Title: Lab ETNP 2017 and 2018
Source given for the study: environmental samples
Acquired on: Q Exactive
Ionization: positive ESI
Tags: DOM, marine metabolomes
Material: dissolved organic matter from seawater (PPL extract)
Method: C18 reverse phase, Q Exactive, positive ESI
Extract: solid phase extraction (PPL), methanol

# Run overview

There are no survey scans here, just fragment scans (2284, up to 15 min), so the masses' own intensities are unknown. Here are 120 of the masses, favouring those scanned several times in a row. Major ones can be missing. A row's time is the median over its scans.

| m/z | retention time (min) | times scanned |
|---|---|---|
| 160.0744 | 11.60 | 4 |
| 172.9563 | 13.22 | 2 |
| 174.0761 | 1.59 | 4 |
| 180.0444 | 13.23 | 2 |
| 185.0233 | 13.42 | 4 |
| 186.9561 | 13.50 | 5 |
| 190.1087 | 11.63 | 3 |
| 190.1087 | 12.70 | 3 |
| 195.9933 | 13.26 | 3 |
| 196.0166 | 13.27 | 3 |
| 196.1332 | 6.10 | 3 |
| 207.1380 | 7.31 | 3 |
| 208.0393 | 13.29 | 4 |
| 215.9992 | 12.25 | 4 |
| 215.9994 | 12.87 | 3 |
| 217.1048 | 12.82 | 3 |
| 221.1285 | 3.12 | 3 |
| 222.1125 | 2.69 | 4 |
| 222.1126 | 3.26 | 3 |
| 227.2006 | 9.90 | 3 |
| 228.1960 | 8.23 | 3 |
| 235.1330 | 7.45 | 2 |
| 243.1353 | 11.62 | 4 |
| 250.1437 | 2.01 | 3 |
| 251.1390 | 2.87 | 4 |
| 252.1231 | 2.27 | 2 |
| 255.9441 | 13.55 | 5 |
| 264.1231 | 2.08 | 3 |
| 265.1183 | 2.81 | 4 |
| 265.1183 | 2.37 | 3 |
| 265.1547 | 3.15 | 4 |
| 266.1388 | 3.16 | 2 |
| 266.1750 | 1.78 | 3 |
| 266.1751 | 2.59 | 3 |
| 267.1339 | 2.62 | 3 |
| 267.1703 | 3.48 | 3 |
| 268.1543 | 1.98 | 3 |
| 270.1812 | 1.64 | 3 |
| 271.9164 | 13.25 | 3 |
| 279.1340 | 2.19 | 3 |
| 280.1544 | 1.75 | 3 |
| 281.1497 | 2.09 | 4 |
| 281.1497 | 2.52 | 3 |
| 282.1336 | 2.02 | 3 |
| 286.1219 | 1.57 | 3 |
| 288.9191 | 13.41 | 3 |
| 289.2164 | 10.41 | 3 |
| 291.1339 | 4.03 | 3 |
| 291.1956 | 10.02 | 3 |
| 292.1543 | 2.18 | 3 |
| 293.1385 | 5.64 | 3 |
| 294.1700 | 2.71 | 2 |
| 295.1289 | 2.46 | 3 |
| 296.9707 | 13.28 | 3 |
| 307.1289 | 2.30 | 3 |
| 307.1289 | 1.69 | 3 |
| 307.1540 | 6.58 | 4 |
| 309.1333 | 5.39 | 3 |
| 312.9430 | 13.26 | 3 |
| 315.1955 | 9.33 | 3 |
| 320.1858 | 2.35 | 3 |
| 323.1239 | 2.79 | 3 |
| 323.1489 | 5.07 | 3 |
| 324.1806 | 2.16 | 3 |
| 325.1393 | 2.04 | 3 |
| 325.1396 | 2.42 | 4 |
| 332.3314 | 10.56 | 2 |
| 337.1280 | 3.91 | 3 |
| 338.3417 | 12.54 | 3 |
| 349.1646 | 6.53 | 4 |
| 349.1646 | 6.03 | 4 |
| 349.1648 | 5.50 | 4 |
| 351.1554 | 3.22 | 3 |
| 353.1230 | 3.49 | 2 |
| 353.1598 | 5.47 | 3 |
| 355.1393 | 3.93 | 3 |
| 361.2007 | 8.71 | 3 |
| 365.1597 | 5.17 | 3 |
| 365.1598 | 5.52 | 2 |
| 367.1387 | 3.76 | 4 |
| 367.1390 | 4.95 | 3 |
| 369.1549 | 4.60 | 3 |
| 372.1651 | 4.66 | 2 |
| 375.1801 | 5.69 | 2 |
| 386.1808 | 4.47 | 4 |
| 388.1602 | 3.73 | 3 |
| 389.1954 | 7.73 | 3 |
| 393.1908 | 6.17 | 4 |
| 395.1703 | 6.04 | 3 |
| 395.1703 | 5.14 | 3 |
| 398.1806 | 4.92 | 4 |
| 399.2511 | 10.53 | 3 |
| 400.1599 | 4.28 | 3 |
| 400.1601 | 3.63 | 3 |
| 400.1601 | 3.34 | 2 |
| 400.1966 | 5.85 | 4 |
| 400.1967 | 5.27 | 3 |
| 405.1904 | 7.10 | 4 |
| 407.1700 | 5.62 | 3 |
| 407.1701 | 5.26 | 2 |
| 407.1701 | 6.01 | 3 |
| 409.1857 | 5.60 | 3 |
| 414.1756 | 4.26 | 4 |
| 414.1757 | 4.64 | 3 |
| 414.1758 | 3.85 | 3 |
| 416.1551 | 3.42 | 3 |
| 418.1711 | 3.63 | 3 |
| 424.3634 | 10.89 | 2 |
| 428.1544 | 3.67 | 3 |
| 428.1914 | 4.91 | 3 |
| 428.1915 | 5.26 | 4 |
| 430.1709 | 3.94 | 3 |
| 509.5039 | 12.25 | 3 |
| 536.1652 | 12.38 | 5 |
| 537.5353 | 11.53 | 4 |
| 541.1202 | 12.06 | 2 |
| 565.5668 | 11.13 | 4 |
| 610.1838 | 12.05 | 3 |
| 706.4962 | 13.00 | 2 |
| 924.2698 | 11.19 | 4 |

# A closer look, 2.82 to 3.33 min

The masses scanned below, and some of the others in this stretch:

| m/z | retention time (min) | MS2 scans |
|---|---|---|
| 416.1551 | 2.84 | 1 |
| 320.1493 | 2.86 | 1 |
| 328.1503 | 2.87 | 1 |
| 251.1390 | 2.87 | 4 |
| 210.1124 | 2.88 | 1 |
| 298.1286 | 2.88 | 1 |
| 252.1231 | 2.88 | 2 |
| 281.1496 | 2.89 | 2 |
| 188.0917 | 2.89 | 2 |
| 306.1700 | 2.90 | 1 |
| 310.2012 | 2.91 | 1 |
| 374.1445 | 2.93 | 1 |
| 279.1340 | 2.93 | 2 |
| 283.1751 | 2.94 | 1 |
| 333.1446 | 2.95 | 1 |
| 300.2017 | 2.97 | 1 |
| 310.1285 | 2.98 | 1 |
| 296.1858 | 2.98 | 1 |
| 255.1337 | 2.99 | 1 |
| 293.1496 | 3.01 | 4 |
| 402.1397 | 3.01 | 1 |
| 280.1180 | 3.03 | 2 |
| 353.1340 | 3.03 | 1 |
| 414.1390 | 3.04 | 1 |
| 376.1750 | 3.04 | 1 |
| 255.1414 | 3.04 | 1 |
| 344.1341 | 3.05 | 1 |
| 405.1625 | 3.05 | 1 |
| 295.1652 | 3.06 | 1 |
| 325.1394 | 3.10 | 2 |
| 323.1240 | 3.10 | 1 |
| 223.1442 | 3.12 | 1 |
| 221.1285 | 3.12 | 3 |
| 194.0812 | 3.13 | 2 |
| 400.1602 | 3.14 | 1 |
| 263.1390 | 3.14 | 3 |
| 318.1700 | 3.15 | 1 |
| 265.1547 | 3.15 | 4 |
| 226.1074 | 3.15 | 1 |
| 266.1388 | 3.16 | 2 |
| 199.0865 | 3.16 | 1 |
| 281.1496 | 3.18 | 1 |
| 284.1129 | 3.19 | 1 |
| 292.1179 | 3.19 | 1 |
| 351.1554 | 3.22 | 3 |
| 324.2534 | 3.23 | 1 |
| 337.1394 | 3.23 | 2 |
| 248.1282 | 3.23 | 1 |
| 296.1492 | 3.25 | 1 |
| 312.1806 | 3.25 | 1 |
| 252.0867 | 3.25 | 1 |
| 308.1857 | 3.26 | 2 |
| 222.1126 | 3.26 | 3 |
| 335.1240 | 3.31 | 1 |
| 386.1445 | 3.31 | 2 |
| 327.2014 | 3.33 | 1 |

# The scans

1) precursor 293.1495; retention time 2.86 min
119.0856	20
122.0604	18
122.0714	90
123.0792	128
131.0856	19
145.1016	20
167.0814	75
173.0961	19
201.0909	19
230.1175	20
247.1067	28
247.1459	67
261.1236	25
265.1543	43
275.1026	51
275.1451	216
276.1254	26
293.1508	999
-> Ion formula C15H21N2O4+; adduct and structure open. This scan alone may not settle the call.

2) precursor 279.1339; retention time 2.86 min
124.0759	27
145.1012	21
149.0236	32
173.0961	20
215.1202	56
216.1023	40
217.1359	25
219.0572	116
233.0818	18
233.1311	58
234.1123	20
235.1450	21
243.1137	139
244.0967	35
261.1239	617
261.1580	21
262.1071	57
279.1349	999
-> Ion formula probably C14H19N2O4+.
Annotated peaks:
  124.0759 = C7H10NO+ loss of C7H9NO3
  149.0236 = C8H5O3+ loss of C6H14N2O
  216.1023 = C13H14NO2+ loss of CH5NO2
  243.1137 = C14H15N2O2+ loss of 2 H2O
  244.0967 = C14H14NO3+ loss of H2O + NH3
  261.1239 = C14H17N2O3+ loss of H2O
  262.1071 = C14H16NO4+ loss of NH3
  279.1349 = precursor

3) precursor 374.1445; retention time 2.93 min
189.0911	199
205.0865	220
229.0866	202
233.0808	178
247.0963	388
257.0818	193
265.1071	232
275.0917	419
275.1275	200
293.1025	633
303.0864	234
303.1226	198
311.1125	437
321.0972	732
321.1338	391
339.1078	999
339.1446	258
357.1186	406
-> Ion formula C16H24NO9+; adduct and structure open.
Annotated peaks:
  189.0911 = C12H13O2+ loss of C4H11NO7
  205.0865 = C12H13O3+ loss of C4H11NO6
  229.0866 = C14H13O3+
  233.0808 = C13H13O4+
  247.0963 = C14H15O4+
  257.0818 = C15H13O4+
  265.1071 = C14H17O5+ loss of C2H7NO4
  275.0917 = C15H15O5+
  293.1025 = C15H17O6+
  303.0864 = C16H15O6+
  311.1125 = C15H19O7+ loss of CH5NO2
  321.0972 = C16H17O7+ loss of 2 H2O + NH3
  339.1078 = C16H19O8+ loss of H2O + NH3
  357.1186 = C16H21O9+ loss of NH3

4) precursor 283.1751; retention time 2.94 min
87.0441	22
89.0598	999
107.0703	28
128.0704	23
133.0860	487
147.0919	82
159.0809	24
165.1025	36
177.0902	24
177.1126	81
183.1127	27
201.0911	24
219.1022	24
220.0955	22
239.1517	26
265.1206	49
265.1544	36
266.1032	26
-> Likely Hexaethylene glycol, OCCOCCOCCOCCOCCOCCO (C12H26O7, [M+H]+).
Possible structures for C12H26O7 [M+H]+ (probability):
  Hexaethylene glycol, OCCOCCOCCOCCOCCOCCO: 81%
  something else: 19%
Annotated peaks:
  89.0598 = C4H9O2+ (*CCOCCO)
  177.1126 = C8H17O4+ (*CCOCCOCCOCCO)

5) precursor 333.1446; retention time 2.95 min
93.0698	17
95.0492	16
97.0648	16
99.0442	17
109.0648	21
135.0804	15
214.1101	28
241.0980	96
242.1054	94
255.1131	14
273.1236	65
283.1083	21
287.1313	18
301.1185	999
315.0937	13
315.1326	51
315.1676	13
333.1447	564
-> C17H21N2O5+; most likely C17H20N2O5 as [M+H]+. No structure assigned.
Annotated peaks:
  241.0980 = C14H13N2O2+ loss of C3H8O3
  273.1236 = C15H17N2O3+ loss of C2H4O2
  301.1185 = C16H17N2O4+ loss of CH4O
  333.1447 = precursor

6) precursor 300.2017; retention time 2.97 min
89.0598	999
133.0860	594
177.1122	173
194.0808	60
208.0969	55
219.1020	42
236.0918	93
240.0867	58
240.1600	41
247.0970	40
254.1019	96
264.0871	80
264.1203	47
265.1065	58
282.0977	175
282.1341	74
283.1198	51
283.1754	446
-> Elutes with scan 4, and the two masses fit one molecule, C12H26O7, as [M+H]+ there and [M+NH4]+ here. That would make the ion C12H30NO7+.
Annotated peaks:
  89.0598 = C4H9O2+
  283.1754 = C12H27O7+ loss of NH3

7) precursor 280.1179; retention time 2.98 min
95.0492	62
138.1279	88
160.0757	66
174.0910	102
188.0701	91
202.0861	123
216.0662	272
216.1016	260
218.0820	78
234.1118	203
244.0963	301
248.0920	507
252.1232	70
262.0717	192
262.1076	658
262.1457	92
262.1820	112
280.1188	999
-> Ion formula C14H18NO5+; adduct and structure open.
Annotated peaks:
  95.0492 = C6H7O+ loss of C8H11NO4
  160.0757 = C10H10NO+ loss of C4H8O4
  174.0910 = C11H12NO+ loss of C3H6O4
  188.0701 = C11H10NO2+ loss of C3H8O3
  202.0861 = C12H12NO2+ loss of C2H6O3
  216.0662 = C12H10NO3+
  216.1016 = C13H14NO2+ loss of CH2O2 + H2O
  218.0820 = C12H12NO3+ loss of C2H6O2
  234.1118 = C13H16NO3+ loss of CH2O2
  244.0963 = C14H14NO3+ loss of 2 H2O
  248.0920 = C13H14NO4+ loss of CH4O
  252.1232 = C13H18NO4+ loss of CO
  262.1076 = C14H16NO4+ loss of H2O
  280.1188 = precursor

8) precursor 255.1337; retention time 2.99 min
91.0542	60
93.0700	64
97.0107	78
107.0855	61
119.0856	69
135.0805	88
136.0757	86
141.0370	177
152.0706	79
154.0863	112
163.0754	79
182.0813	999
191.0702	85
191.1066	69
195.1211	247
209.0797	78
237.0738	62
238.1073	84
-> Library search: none. Candidate ion formulas, none certain: C12H19N2O4+, score 0.70. Top candidate: [M+H]+ of C12H18N2O4. If C12H19N2O4+: peaks explained: 238.1073 C12H16NO4+, 191.0702 C11H11O3+, 182.0813 C9H12NO3+, 163.0754 C10H11O2+, 154.0863 C8H12NO2+, 152.0706 C8H10NO2+, 136.0757 C8H10NO+, 135.0805 C9H11O+, 119.0856 C9H11+, 107.0855 C8H11+, 93.0700 C7H9+, 91.0542 C7H7+.

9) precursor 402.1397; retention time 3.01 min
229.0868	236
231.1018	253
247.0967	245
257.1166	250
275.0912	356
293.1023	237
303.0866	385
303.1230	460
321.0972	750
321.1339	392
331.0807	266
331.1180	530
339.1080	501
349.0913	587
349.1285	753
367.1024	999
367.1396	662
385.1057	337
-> C17H24NO10+; most likely C17H20O10 as [M+NH4]+. No structure assigned.
Annotated peaks:
  229.0868 = C14H13O3+
  231.1018 = C14H15O3+ loss of C3H9NO7
  247.0967 = C14H15O4+ loss of C3H9NO6
  257.1166 = C16H17O3+
  275.0912 = C15H15O5+
  293.1023 = C15H17O6+ loss of C2H7NO4
  303.0866 = C16H15O6+
  321.0972 = C16H17O7+
  331.0807 = C17H15O7+
  339.1080 = C16H19O8+ loss of CH5NO2
  349.0913 = C17H17O8+ loss of 2 H2O + NH3
  367.1024 = C17H19O9+ loss of H2O + NH3

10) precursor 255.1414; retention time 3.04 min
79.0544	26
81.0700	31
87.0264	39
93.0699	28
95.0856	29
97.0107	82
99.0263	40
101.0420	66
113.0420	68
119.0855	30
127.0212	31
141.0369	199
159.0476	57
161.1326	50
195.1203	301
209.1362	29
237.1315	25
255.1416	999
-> Ion formula C14H23O2S+; adduct and structure open.
Annotated peaks:
  79.0544 = C6H7+ loss of C8H16O2S
  81.0700 = C6H9+ loss of C8H14O2S
  87.0264 = C4H7S+ loss of C10H16O2
  93.0699 = C7H9+ loss of C7H14O2S
  95.0856 = C7H11+ loss of C7H12O2S
  97.0107 = C5H5S+ loss of C9H18O2
  99.0263 = C5H7S+ loss of C9H16O2
  101.0420 = C5H9S+ loss of C9H14O2
  113.0420 = C6H9S+ loss of C8H14O2
  119.0855 = C9H11+ loss of C5H12O2S
  127.0212 = C6H7OS+ loss of C8H16O
  141.0369 = C7H9OS+ loss of C7H14O
  159.0476 = C7H11O2S+ loss of C7H12
  161.1326 = C12H17+ loss of C2H6O2S
  195.1203 = C12H19S+ loss of C2H4O2
  209.1362 = C13H21S+ loss of CH2O2
  237.1315 = C14H21OS+ loss of H2O
  255.1416 = precursor

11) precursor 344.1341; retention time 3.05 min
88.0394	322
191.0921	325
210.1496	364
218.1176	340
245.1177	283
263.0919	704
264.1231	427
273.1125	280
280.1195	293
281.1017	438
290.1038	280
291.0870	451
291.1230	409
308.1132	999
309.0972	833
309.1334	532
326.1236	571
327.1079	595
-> Ion formula C15H22NO8+; adduct and structure open.
Annotated peaks:
  88.0394 = C3H6NO2+
  191.0921 = C8H15O5+ loss of C7H7NO3
  210.1496 = C12H20NO2+ loss of C3H2O6
  218.1176 = C13H16NO2+ loss of C2H6O6
  263.0919 = C14H15O5+
  264.1231 = C14H18NO4+ loss of CH4O4
  281.1017 = C14H17O6+ loss of CH5NO2
  291.0870 = C15H15O6+ loss of 2 H2O + NH3
  308.1132 = C15H18NO6+ loss of 2 H2O
  309.0972 = C15H17O7+ loss of H2O + NH3
  326.1236 = C15H20NO7+ loss of H2O
  327.1079 = C15H19O8+ loss of NH3

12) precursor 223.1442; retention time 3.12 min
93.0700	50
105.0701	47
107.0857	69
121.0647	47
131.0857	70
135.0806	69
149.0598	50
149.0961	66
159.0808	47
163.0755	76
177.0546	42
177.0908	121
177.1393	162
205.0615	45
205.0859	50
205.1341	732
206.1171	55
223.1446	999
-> Ion formula C12H19N2O2+; adduct and structure open.
Annotated peaks:
  93.0700 = C7H9+ loss of C5H10N2O2
  105.0701 = C8H9+ loss of C4H10N2O2
  107.0857 = C8H11+ loss of C4H8N2O2
  121.0647 = C8H9O+ loss of C4H10N2O
  131.0857 = C10H11+ loss of C2H8N2O2
  135.0806 = C9H11O+ loss of C3H8N2O
  149.0598 = C9H9O2+ loss of C3H10N2
  149.0961 = C10H13O+ loss of C2H6N2O
  159.0808 = C11H11O+
  163.0755 = C10H11O2+ loss of C2H8N2
  177.0908 = C11H13O2+ loss of CH6N2
  177.1393 = C11H17N2+ loss of CH2O2
  205.1341 = C12H17N2O+ loss of H2O
  206.1171 = C12H16NO2+ loss of NH3
  223.1446 = precursor

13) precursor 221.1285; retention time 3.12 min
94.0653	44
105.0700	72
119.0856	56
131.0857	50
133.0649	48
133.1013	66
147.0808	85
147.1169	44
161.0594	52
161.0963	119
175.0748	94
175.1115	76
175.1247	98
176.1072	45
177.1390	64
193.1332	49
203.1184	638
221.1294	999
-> C12H17N2O2+; most likely C12H16N2O2 as [M+H]+. No structure assigned.
Annotated peaks:
  94.0653 = C6H8N+ loss of C6H9NO2
  105.0700 = C8H9+ loss of C4H8N2O2
  119.0856 = C9H11+ loss of C3H6N2O2
  131.0857 = C10H11+ loss of C2H6N2O2
  133.0649 = C9H9O+ loss of C3H8N2O
  147.0808 = C10H11O+ loss of C2H6N2O
  147.1169 = C11H15+ loss of CH2N2O2
  161.0594 = C10H9O2+ loss of C2H8N2
  161.0963 = C11H13O+ loss of CH4N2O
  175.0748 = C11H11O2+ loss of CH6N2
  176.1072 = C11H14NO+ loss of CH3NO
  177.1390 = C11H17N2+ loss of CO2
  193.1332 = C11H17N2O+ loss of CO
  203.1184 = C12H15N2O+ loss of H2O
  221.1294 = precursor

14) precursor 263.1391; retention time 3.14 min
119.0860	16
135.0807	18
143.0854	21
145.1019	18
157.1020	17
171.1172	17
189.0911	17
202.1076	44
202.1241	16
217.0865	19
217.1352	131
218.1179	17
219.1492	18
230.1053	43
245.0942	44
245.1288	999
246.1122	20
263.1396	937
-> Ion formula C14H19N2O3+; adduct and structure open.
Annotated peaks:
  245.1288 = C14H17N2O2+ loss of H2O
  263.1396 = precursor

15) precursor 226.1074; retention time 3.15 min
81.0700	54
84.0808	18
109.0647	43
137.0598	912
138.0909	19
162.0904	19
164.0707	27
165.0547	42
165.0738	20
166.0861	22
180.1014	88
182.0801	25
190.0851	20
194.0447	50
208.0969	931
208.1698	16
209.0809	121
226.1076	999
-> C11H16NO4+; most likely C11H15NO4 as [M+H]+. No structure assigned.
Annotated peaks:
  81.0700 = C6H9+ loss of C5H7NO4
  109.0647 = C7H9O+ loss of C4H7NO3
  137.0598 = C8H9O2+ loss of C3H7NO2
  165.0547 = C9H9O3+ loss of C2H7NO
  180.1014 = C10H14NO2+ loss of CH2O2
  208.0969 = C11H14NO3+ loss of H2O
  209.0809 = C11H13O4+ loss of NH3
  226.1076 = precursor

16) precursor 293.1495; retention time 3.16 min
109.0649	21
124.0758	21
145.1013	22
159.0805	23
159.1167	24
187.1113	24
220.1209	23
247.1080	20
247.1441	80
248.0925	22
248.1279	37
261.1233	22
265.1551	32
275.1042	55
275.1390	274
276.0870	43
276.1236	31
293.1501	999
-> Ion formula C15H21N2O4+; adduct and structure open.
Annotated peaks:
  109.0649 = C7H9O+ loss of C8H12N2O3
  124.0758 = C7H10NO+ loss of C8H11NO3
  159.0805 = C11H11O+ loss of C4H10N2O3
  159.1167 = C12H15+ loss of C3H6N2O4
  187.1113 = C13H15O+ loss of C2H6N2O3
  247.1080 = C13H15N2O3+ loss of C2H6O
  247.1441 = C14H19N2O2+ loss of CH2O2
  248.0925 = C13H14NO4+ loss of C2H7N
  248.1279 = C14H18NO3+ loss of CH3NO
  261.1233 = C14H17N2O3+ loss of CH4O
  265.1551 = C14H21N2O3+ loss of CO
  275.1390 = C15H19N2O3+ loss of H2O
  276.1236 = C15H18NO4+ loss of NH3
  293.1501 = precursor

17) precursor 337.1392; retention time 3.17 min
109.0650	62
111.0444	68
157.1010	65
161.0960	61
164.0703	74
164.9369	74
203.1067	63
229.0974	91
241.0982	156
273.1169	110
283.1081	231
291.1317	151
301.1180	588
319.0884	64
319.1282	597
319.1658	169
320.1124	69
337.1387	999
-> Ion formula probably C16H21N2O6+.
Annotated peaks:
  109.0650 = C7H9O+
  111.0444 = C6H7O2+
  157.1010 = C12H13+ loss of C4H8N2O6
  161.0960 = C11H13O+ loss of C5H8N2O5
  164.0703 = C9H10NO2+ loss of C7H11NO4
  203.1067 = C13H15O2+ loss of C3H6N2O4
  229.0974 = C13H13N2O2+ loss of C3H8O4
  241.0982 = C14H13N2O2+
  283.1081 = C16H15N2O3+ loss of 3 H2O
  301.1180 = C16H17N2O4+ loss of 2 H2O
  319.1282 = C16H19N2O5+ loss of H2O
  320.1124 = C16H18NO6+ loss of NH3
  337.1387 = precursor

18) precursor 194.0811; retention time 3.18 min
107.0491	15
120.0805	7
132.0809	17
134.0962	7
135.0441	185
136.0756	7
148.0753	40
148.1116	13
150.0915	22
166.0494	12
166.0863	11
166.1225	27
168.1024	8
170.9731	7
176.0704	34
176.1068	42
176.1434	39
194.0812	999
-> Ion formula C10H12NO3+; adduct and structure open.
Possible structures for C10H11NO3 [M+H]+ (probability):
  actarit, CC(=O)Nc1ccc(CC(=O)O)cc1: 15%
  N-acetyl-alpha-phenylglycine, CC(=O)NC(C(=O)O)c1ccccc1: 13%
  N-[(E)-2-(2,5-dihydroxyphenyl)ethenyl]-N-methylformamide, CN(C=O)C=Cc1cc(O)ccc1O: 7%
  something else: 65%
Annotated peaks:
  107.0491 = C7H7O+ loss of C3H5NO2
  132.0809 = C9H10N+ loss of CH2O3
  135.0441 = C8H7O2+ loss of C2H5NO
  148.0753 = C9H10NO+ loss of CH2O2
  150.0915 = C9H12NO+ loss of CO2
  166.0494 = C8H8NO3+ loss of C2H4
  166.0863 = C9H12NO2+ loss of CO
  176.0704 = C10H10NO2+ loss of H2O
  194.0812 = precursor

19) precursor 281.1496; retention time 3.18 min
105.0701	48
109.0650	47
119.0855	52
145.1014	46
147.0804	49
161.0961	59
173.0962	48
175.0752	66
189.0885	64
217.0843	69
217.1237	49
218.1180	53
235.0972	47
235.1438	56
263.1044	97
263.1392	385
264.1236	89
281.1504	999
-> Ion formula C14H21N2O4+; adduct and structure open.
Annotated peaks:
  105.0701 = C8H9+ loss of C6H12N2O4
  109.0650 = C7H9O+ loss of C7H12N2O3
  119.0855 = C9H11+ loss of C5H10N2O4
  147.0804 = C10H11O+ loss of C4H10N2O3
  161.0961 = C11H13O+ loss of C3H8N2O3
  173.0962 = C12H13O+ loss of C2H8N2O3
  175.0752 = C11H11O2+ loss of C3H10N2O2
  218.1180 = C13H16NO2+ loss of CH5NO2
  235.0972 = C13H15O4+ loss of CH6N2
  235.1438 = C13H19N2O2+ loss of CH2O2
  263.1392 = C14H19N2O3+ loss of H2O
  264.1236 = C14H18NO4+ loss of NH3
  281.1504 = precursor

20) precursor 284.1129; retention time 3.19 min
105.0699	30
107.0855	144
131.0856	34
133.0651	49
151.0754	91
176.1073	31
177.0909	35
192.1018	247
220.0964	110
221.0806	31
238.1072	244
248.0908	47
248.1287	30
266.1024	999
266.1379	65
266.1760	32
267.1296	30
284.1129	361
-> C13H18NO6+; most likely C13H17NO6 as [M+H]+. No structure assigned.
Annotated peaks:
  107.0855 = C8H11+ loss of C5H7NO6
  133.0651 = C9H9O+ loss of C4H9NO5
  151.0754 = C9H11O2+ loss of C4H7NO4
  192.1018 = C11H14NO2+ loss of C2H4O4
  220.0964 = C12H14NO3+ loss of CH2O2 + H2O
  238.1072 = C12H16NO4+ loss of CH2O2
  266.1024 = C13H16NO5+ loss of H2O
  284.1129 = precursor

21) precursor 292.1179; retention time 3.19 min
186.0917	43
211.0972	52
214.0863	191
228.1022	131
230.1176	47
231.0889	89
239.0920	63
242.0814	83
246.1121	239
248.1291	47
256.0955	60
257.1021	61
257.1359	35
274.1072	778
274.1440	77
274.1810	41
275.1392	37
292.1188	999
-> Ion formula C15H18NO5+; adduct and structure open.
Annotated peaks:
  186.0917 = C12H12NO+ loss of C3H6O4
  211.0972 = C11H15O4+ loss of C4H3NO
  214.0863 = C13H12NO2+ loss of C2H6O3
  228.1022 = C14H14NO2+ loss of CH2O2 + H2O
  230.1176 = C14H16NO2+ loss of CH2O3
  231.0889 = C13H13NO3+•
  239.0920 = C12H15O5+ loss of C3H3N
  242.0814 = C14H12NO3+
  246.1121 = C14H16NO3+ loss of CH2O2
  248.1291 = C14H18NO3+ loss of CO2
  274.1072 = C15H16NO4+ loss of H2O
  292.1188 = precursor

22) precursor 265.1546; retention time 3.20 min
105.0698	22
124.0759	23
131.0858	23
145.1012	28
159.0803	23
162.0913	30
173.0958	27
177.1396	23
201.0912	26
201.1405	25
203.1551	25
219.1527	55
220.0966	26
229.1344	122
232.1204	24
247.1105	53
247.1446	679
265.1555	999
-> Ion formula C14H21N2O3+; adduct and structure open.
Annotated peaks:
  162.0913 = C10H12NO+ loss of C4H9NO2
  229.1344 = C14H17N2O+ loss of 2 H2O
  247.1446 = C14H19N2O2+ loss of H2O
  265.1555 = precursor

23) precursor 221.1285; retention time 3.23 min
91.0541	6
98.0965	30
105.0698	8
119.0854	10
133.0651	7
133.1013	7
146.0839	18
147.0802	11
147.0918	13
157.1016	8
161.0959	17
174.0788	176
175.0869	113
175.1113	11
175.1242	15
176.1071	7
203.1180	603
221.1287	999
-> C12H17N2O2+; most likely C12H16N2O2 as [M+H]+. No structure assigned.
Annotated peaks:
  98.0965 = C6H12N+ loss of C6H5NO2
  174.0788 = C10H10N2O+•
  175.0869 = C10H11N2O+ loss of C2H6O
  203.1180 = C12H15N2O+ loss of H2O
  221.1287 = precursor

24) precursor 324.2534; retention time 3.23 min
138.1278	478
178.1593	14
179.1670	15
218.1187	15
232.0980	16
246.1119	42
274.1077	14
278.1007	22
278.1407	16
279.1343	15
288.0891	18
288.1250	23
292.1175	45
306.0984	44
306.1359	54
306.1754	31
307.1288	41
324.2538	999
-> Ion formula probably C19H34NO3+. This scan alone may not settle the call.
Annotated peaks:
  138.1278 = C9H16N+ loss of C10H18O3
  324.2538 = precursor

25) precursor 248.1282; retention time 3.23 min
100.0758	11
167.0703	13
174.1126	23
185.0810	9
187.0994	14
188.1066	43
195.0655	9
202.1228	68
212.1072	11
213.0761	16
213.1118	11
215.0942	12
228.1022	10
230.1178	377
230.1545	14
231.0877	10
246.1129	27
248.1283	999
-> Ion formula C14H18NO3+; adduct and structure open.
Annotated peaks:
  188.1066 = C12H14NO+ loss of C2H4O2
  202.1228 = C13H16NO+ loss of CH2O2
  230.1178 = C14H16NO2+ loss of H2O
  248.1283 = precursor

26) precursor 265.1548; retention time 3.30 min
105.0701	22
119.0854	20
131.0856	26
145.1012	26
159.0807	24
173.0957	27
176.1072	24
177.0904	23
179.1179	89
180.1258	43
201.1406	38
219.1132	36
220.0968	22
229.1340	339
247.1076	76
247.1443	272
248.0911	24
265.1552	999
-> Ion formula C14H21N2O3+; adduct and structure open.
Annotated peaks:
  105.0701 = C8H9+ loss of C6H12N2O3
  119.0854 = C9H11+ loss of C5H10N2O3
  131.0856 = C10H11+ loss of C4H10N2O3
  159.0807 = C11H11O+ loss of C3H10N2O2
  173.0957 = C12H13O+ loss of C2H8N2O2
  176.1072 = C11H14NO+ loss of C3H7NO2
  177.0904 = C11H13O2+ loss of C3H8N2O
  179.1179 = C10H15N2O+ loss of C4H6O2
  180.1258 = C10H16N2O+•
  219.1132 = C12H15N2O2+ loss of C2H6O
  220.0968 = C12H14NO3+ loss of C2H7N
  229.1340 = C14H17N2O+ loss of 2 H2O
  247.1443 = C14H19N2O2+ loss of H2O
  265.1552 = precursor

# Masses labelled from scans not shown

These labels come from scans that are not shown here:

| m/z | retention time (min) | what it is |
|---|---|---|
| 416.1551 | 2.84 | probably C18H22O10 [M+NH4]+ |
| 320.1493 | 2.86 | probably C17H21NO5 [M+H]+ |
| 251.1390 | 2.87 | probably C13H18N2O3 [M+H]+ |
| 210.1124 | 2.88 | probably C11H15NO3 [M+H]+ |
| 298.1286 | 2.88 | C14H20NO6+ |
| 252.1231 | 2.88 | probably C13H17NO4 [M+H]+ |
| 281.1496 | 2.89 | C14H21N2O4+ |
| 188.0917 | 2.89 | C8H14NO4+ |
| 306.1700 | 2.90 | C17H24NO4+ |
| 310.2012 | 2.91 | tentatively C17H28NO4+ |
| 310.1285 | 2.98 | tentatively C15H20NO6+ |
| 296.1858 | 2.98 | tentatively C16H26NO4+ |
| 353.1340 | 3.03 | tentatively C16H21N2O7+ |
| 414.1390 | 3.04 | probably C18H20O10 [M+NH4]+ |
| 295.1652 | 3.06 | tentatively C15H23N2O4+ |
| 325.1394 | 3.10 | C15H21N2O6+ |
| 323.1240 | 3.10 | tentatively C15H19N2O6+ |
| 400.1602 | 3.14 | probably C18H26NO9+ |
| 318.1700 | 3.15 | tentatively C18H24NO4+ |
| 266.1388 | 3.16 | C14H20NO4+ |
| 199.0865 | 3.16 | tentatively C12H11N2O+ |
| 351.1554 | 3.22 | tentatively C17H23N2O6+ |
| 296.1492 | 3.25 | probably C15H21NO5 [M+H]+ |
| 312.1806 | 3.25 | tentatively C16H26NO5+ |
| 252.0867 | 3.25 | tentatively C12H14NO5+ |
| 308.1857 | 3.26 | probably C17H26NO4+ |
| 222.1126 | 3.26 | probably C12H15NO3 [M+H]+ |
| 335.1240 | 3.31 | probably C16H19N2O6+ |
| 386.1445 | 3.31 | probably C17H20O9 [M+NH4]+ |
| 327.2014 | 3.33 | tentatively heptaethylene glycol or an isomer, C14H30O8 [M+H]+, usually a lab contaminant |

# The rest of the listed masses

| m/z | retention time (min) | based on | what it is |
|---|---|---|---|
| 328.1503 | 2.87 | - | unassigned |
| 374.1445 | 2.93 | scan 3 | C16H24NO9+ |
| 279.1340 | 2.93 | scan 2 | tentatively C14H19N2O4+ |
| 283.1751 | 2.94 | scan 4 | likely Hexaethylene glycol, C12H26O7 [M+H]+, usually a lab contaminant |
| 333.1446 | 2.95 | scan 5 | probably C17H20N2O5 [M+H]+ |
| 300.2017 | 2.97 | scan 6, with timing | probably [M+NH4]+ of the molecule that gives 283.1751 (likely Hexaethylene glycol), usually a lab contaminant |
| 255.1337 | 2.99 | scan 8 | unassigned |
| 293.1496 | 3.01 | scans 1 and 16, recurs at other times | probably C15H21N2O4+ (perhaps background, or a peak's tail) |
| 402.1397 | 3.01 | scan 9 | probably C17H20O10 [M+NH4]+ |
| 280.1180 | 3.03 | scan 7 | C14H18NO5+ |
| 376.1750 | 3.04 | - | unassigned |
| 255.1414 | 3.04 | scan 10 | C14H23O2S+ |
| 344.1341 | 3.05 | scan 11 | C15H22NO8+ |
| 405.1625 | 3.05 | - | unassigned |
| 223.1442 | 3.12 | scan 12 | C12H19N2O2+ |
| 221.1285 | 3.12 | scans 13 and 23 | probably C12H16N2O2 [M+H]+ |
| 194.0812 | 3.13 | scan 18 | C10H12NO3+ |
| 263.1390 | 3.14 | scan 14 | C14H19N2O3+ |
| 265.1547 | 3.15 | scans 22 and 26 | C14H21N2O3+ |
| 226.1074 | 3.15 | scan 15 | probably C11H15NO4 [M+H]+ |
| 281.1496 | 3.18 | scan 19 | C14H21N2O4+ |
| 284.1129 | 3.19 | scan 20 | probably C13H17NO6 [M+H]+ |
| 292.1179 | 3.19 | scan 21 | C15H18NO5+ |
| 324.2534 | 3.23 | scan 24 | tentatively C19H34NO3+ |
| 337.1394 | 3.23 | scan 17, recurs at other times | tentatively C16H21N2O6+ (perhaps background, or a peak's tail) |
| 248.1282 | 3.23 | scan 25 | C14H18NO3+ |

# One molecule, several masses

- At 2.94 min, 2 masses probably come from one molecule, likely Hexaethylene glycol (C12H26O7), usually a lab contaminant: 283.1751 [M+H]+ and 300.2017 [M+NH4]+.